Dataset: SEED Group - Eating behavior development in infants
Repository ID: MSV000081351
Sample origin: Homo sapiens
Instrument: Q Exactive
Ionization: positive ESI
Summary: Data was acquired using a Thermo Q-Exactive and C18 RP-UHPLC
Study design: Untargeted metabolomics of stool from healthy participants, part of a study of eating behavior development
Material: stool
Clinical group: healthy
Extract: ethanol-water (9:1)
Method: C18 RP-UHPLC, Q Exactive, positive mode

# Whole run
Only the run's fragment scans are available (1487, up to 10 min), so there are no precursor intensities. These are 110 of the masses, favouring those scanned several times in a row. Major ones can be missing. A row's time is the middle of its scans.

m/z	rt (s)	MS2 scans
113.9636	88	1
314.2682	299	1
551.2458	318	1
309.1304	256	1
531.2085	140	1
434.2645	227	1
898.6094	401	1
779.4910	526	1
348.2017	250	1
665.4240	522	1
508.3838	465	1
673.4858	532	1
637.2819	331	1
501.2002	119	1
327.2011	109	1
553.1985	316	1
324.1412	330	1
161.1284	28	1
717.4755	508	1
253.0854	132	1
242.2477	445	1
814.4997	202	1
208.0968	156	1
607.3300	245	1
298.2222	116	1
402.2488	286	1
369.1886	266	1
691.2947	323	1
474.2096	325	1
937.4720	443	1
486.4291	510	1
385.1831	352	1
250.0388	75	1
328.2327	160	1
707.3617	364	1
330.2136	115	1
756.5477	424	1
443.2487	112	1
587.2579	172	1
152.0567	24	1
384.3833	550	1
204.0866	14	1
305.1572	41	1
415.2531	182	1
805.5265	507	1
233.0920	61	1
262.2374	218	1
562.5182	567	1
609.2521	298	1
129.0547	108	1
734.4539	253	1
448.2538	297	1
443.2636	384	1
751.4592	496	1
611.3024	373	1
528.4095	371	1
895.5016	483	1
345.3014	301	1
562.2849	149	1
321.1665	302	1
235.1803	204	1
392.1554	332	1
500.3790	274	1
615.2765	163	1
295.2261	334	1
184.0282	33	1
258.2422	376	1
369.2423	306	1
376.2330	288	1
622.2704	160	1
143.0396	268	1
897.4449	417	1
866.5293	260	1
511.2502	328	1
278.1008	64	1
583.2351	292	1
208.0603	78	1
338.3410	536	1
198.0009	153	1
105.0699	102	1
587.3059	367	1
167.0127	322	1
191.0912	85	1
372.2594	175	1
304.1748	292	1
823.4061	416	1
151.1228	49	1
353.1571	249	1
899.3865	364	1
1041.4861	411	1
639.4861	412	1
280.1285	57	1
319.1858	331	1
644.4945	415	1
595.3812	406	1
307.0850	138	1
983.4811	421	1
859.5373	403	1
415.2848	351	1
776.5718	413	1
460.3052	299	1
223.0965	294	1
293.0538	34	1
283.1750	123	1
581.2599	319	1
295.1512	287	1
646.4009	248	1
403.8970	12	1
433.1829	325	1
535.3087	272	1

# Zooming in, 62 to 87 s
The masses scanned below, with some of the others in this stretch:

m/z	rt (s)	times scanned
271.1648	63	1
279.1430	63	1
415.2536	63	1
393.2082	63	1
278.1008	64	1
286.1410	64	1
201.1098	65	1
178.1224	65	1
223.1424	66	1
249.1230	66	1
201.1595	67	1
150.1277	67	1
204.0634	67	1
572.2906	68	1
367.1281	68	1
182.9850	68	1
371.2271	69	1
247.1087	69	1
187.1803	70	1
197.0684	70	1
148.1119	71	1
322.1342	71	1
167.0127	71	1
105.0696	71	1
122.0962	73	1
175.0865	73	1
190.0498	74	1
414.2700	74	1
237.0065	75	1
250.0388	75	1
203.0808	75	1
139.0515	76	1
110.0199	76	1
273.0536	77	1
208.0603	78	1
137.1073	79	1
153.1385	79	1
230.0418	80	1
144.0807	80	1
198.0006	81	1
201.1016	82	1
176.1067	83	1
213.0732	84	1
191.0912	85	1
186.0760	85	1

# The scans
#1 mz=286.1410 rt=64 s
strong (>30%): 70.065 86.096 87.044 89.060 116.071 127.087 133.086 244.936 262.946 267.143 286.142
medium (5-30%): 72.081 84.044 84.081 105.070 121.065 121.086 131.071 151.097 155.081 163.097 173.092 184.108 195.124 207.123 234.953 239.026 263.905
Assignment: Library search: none. Formula: undetermined. Small ions: 131.071 C6H11O3+, 121.086 C5H13O3+, 116.071 C5H10NO2+, 105.070 C8H9+, 89.060 C4H9O2+, 87.044 C4H7O2+, 86.096 C5H12N+, 84.081 C5H10N+, 84.044 C4H6NO+, 72.081 C4H10N+, 70.065 C4H8N+. Often a marker: 89.060 (polyethylene glycol unit), 86.096 (leucine or isoleucine immonium), 84.081 (lysine or pipecolate immonium); isomers are possible.

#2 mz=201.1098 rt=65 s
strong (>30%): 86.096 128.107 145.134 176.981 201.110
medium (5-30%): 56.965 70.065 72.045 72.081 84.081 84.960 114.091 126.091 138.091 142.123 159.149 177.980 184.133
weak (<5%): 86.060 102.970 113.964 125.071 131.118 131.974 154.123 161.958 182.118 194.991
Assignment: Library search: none. Formula: undetermined. Small ions: 131.118 C6H15N2O+, 84.081 C5H10N+, 72.081 C4H10N+, 70.065 C4H8N+.

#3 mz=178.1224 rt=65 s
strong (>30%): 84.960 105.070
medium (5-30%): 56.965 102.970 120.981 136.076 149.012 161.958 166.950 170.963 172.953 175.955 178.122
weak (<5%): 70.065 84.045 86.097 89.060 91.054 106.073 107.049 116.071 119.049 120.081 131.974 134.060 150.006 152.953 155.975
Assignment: C11H16NO+; most likely C11H15NO as [M+H]+. No structure assigned.

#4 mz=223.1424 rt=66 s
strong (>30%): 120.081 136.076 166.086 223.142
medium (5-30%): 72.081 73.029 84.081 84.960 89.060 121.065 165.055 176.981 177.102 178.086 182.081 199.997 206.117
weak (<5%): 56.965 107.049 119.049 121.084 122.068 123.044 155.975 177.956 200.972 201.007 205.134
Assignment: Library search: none. Formula: undetermined. Small ions: 120.081 C8H10N+, 89.060 C4H9O2+, 84.081 C5H10N+, 73.029 C3H5O2+, 72.081 C4H10N+. Often a marker: 120.081 (phenylalanine immonium); isomers are possible.

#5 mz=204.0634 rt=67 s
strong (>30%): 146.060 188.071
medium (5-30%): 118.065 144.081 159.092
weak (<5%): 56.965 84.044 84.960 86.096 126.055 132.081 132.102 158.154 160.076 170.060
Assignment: Ion formula C9H11NNaO3+; adduct and structure open. This ion alone may not settle the call. Some main peaks are unassigned, so the spectrum may be mixed.

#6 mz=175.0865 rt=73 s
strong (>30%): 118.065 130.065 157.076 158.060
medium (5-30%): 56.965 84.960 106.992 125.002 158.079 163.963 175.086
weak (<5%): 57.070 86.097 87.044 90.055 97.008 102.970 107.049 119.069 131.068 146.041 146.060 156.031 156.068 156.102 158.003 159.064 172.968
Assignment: C10H11N2O+; most likely C10H10N2O as [M+H]+. No structure assigned.
Chance of each structure for C10H10N2O [M+H]+:
2-amino-1-(1H-indol-3-yl)ethanone, NCC(=O)c1c[nH]c2ccccc12: 0.33
other: 0.67
Peak formulas, by exact mass:
175.086 precursor
158.060 C10H8NO+ loss of NH3
157.076 C10H9N2+ loss of H2O
130.065 C9H8N+ loss of CH3NO
118.065 C8H8N+ loss of C2H3NO

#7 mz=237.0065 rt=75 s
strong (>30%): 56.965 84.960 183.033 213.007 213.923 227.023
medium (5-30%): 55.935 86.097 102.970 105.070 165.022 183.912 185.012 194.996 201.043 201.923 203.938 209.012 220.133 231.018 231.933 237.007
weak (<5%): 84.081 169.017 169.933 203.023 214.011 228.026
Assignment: Reads as calcium adduct ion (CaC9H9O5+).

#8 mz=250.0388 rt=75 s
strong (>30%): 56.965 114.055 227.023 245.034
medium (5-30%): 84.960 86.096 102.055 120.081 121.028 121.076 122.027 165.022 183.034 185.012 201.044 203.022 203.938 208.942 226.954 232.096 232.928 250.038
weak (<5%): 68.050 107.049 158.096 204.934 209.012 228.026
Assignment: Likely metal adduct ion.

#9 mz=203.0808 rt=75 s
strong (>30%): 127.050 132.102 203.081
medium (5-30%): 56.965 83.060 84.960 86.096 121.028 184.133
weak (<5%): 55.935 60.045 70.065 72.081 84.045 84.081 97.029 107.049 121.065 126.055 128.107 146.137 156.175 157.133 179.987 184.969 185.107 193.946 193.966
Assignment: Tentative composition C11H11N2O2+. The call may need more than this one scan.
Chance of each structure for C11H10N2O2 [M+H]+:
(4-hydroxyphenyl)-(1-methylimidazol-2-yl)methanone, Cn1ccnc1C(=O)c1ccc(O)cc1: 0.10
3-(furan-2-yl)-1-(1-methylimidazol-2-yl)prop-2-en-1-one, Cn1ccnc1C(=O)C=Cc1ccco1: 0.05
other: 0.85
Peak formulas, by exact mass:
203.081 precursor
127.050 C5H7N2O2+ loss of C6H4
126.055 C6H8NO2+ loss of C5H3N
121.028 C7H5O2+ loss of C4H6N2
83.060 C4H7N2+

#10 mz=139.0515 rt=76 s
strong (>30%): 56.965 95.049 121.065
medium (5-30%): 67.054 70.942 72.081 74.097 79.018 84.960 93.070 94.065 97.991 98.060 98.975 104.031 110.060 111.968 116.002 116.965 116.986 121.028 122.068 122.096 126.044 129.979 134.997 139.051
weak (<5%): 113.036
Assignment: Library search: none. Formula: undetermined. Small ions: 79.018 C5H3O+, 67.054 C5H7+.

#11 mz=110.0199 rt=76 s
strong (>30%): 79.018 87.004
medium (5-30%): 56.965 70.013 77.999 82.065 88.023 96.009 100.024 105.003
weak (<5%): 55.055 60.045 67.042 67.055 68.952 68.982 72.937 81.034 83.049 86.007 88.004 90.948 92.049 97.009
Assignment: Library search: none. Formula: undetermined.

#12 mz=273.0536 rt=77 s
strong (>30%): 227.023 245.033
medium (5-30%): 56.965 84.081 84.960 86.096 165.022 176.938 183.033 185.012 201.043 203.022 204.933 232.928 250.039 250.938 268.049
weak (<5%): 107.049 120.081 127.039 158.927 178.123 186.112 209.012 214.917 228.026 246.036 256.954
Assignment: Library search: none. Formula: undetermined. Small ions: 84.081 C5H10N+.

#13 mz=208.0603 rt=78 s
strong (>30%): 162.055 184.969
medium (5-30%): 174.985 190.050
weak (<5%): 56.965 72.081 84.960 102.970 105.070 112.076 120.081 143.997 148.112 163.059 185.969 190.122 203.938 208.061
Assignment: C10H10NO4+; most likely C10H9NO4 as [M+H]+. No structure assigned.
Chance of each structure for C10H9NO4 [M+H]+:
2-(6-hydroxy-2-oxo-1,3-dihydroindol-3-yl)acetic acid, O=C(O)CC1C(=O)Nc2cc(O)ccc21: 0.15
2-(5-hydroxy-2-oxo-1,3-dihydroindol-3-yl)acetic acid, O=C(O)CC1C(=O)Nc2ccc(O)cc21 (in silico): 0.07
2-(7-hydroxy-2-oxo-1,3-dihydroindol-3-yl)acetic acid, O=C(O)CC1C(=O)Nc2c(O)cccc21: 0.04
other: 0.74
Peak formulas, by exact mass:
208.061 precursor
190.050 C10H8NO3+ loss of H2O
162.055 C9H8NO2+ loss of CH2O2

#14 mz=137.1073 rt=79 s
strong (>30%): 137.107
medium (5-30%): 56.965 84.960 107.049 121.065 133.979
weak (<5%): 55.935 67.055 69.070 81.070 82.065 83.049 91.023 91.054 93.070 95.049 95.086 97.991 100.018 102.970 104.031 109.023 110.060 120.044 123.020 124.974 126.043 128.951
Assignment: Tentative composition C8H13N2+. This ion alone may not settle the call.

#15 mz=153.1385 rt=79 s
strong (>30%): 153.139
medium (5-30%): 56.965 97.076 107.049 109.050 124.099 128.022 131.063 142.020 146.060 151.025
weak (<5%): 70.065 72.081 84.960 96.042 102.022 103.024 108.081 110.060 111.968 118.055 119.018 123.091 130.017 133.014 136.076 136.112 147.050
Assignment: Ion formula C9H17N2+; adduct and structure open. A better scan would help confirm this.

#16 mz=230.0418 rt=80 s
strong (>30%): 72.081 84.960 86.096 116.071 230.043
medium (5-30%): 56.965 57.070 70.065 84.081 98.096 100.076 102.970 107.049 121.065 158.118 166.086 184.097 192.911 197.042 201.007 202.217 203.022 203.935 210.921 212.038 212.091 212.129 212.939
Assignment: Elutes with scan 13, and the two masses fit one molecule, C10H9NO4, as [M+H]+ there and [M+Na]+ here. So this ion is probably C10H9NNaO4+.

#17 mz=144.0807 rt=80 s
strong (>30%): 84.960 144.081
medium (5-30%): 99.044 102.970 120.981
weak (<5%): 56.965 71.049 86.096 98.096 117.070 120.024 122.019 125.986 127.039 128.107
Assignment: Tentative composition C10H10N+. Some main peaks are unassigned, so the spectrum may be mixed.

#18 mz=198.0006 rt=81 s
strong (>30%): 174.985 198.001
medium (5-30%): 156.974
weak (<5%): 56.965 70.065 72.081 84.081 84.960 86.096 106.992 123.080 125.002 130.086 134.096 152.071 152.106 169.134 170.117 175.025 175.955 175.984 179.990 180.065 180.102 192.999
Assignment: Reads as calcium adduct ion (CaC5H8N3OS+).

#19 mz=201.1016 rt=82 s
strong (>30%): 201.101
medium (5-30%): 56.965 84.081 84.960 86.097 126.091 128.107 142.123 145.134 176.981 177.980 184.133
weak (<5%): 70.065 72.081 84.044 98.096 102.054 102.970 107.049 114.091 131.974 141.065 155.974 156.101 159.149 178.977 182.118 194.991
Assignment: Tentative composition C12H13N2O+. Possibly formed in the source.

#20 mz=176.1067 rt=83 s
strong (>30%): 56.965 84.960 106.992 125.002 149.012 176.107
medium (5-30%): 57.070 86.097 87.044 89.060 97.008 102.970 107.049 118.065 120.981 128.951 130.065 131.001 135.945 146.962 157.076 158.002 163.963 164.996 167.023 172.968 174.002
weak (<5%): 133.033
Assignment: Tentative composition C11H14NO+. A better scan would help confirm this. Some main peaks are unassigned, so the spectrum may be mixed.

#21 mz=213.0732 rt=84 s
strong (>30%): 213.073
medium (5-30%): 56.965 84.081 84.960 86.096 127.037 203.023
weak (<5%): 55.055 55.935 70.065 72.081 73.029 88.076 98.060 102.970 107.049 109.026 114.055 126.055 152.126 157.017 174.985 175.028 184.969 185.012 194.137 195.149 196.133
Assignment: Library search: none. Formula: undetermined. Small ions: 73.029 C3H5O2+, 70.065 C4H8N+, 55.055 C4H7+. Often a marker: 70.065 (proline immonium); isomers are possible.

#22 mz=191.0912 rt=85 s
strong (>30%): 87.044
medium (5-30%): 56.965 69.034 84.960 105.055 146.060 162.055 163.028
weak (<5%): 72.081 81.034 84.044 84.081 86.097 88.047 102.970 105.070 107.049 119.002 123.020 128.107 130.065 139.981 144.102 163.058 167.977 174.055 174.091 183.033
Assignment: C8H15O5+; most likely C8H14O5 as [M+H]+. No structure assigned. A better scan would help confirm this.
Peak formulas, by exact mass:
105.055 C4H9O3+ loss of C4H6O2
87.044 C4H7O2+
69.034 C4H5O+

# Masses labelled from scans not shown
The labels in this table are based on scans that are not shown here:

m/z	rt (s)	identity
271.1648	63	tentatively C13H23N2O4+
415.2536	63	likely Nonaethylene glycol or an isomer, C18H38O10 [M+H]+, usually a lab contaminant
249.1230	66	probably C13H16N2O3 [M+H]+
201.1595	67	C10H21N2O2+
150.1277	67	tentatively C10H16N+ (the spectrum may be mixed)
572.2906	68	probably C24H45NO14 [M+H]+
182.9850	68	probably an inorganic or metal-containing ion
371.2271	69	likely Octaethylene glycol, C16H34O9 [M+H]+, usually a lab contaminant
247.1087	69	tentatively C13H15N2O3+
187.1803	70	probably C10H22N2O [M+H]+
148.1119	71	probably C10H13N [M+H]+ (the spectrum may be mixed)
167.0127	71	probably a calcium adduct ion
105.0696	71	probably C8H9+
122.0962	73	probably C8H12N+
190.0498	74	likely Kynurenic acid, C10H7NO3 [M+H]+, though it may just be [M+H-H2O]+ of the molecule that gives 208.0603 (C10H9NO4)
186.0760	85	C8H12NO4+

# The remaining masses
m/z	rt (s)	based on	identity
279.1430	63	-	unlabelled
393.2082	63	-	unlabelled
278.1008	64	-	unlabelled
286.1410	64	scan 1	unlabelled
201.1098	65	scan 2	unlabelled
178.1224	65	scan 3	probably C11H15NO [M+H]+
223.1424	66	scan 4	unlabelled
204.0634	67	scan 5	probably C9H11NNaO3+ (the spectrum may be mixed)
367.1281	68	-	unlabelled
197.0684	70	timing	probably [M+Na]+ of the molecule that gives 175.0865 (C10H10N2O)
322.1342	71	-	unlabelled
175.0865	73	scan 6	probably C10H10N2O [M+H]+
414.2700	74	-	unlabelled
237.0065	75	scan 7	probably a calcium adduct ion
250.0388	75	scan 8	probably a metal adduct ion
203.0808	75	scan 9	tentatively C11H11N2O2+
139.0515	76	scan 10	unlabelled
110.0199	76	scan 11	unlabelled
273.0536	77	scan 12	unlabelled
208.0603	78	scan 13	probably C10H9NO4 [M+H]+
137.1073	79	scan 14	tentatively C8H13N2+
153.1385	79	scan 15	probably C9H17N2+
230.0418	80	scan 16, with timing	probably [M+Na]+ of the molecule that gives 208.0603 (C10H9NO4)
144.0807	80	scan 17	tentatively C10H10N+ (the spectrum may be mixed)
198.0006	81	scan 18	probably a calcium adduct ion
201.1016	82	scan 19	tentatively C12H13N2O+
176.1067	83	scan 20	tentatively C11H14NO+ (the spectrum may be mixed)
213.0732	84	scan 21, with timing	probably [M+Na]+ of the molecule that gives 191.0912 (C8H14O5)
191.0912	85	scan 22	probably C8H14O5 [M+H]+

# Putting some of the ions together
- At 73 s, 2 masses probably come from one molecule, C10H10N2O: 175.0865 [M+H]+ and 197.0684 [M+Na]+.
- At 78 s, 2 masses probably come from one molecule, C10H9NO4: 208.0603 [M+H]+ and 230.0418 [M+Na]+.
- At 85 s, 2 masses probably come from one molecule, C8H14O5: 191.0912 [M+H]+ and 213.0732 [M+Na]+.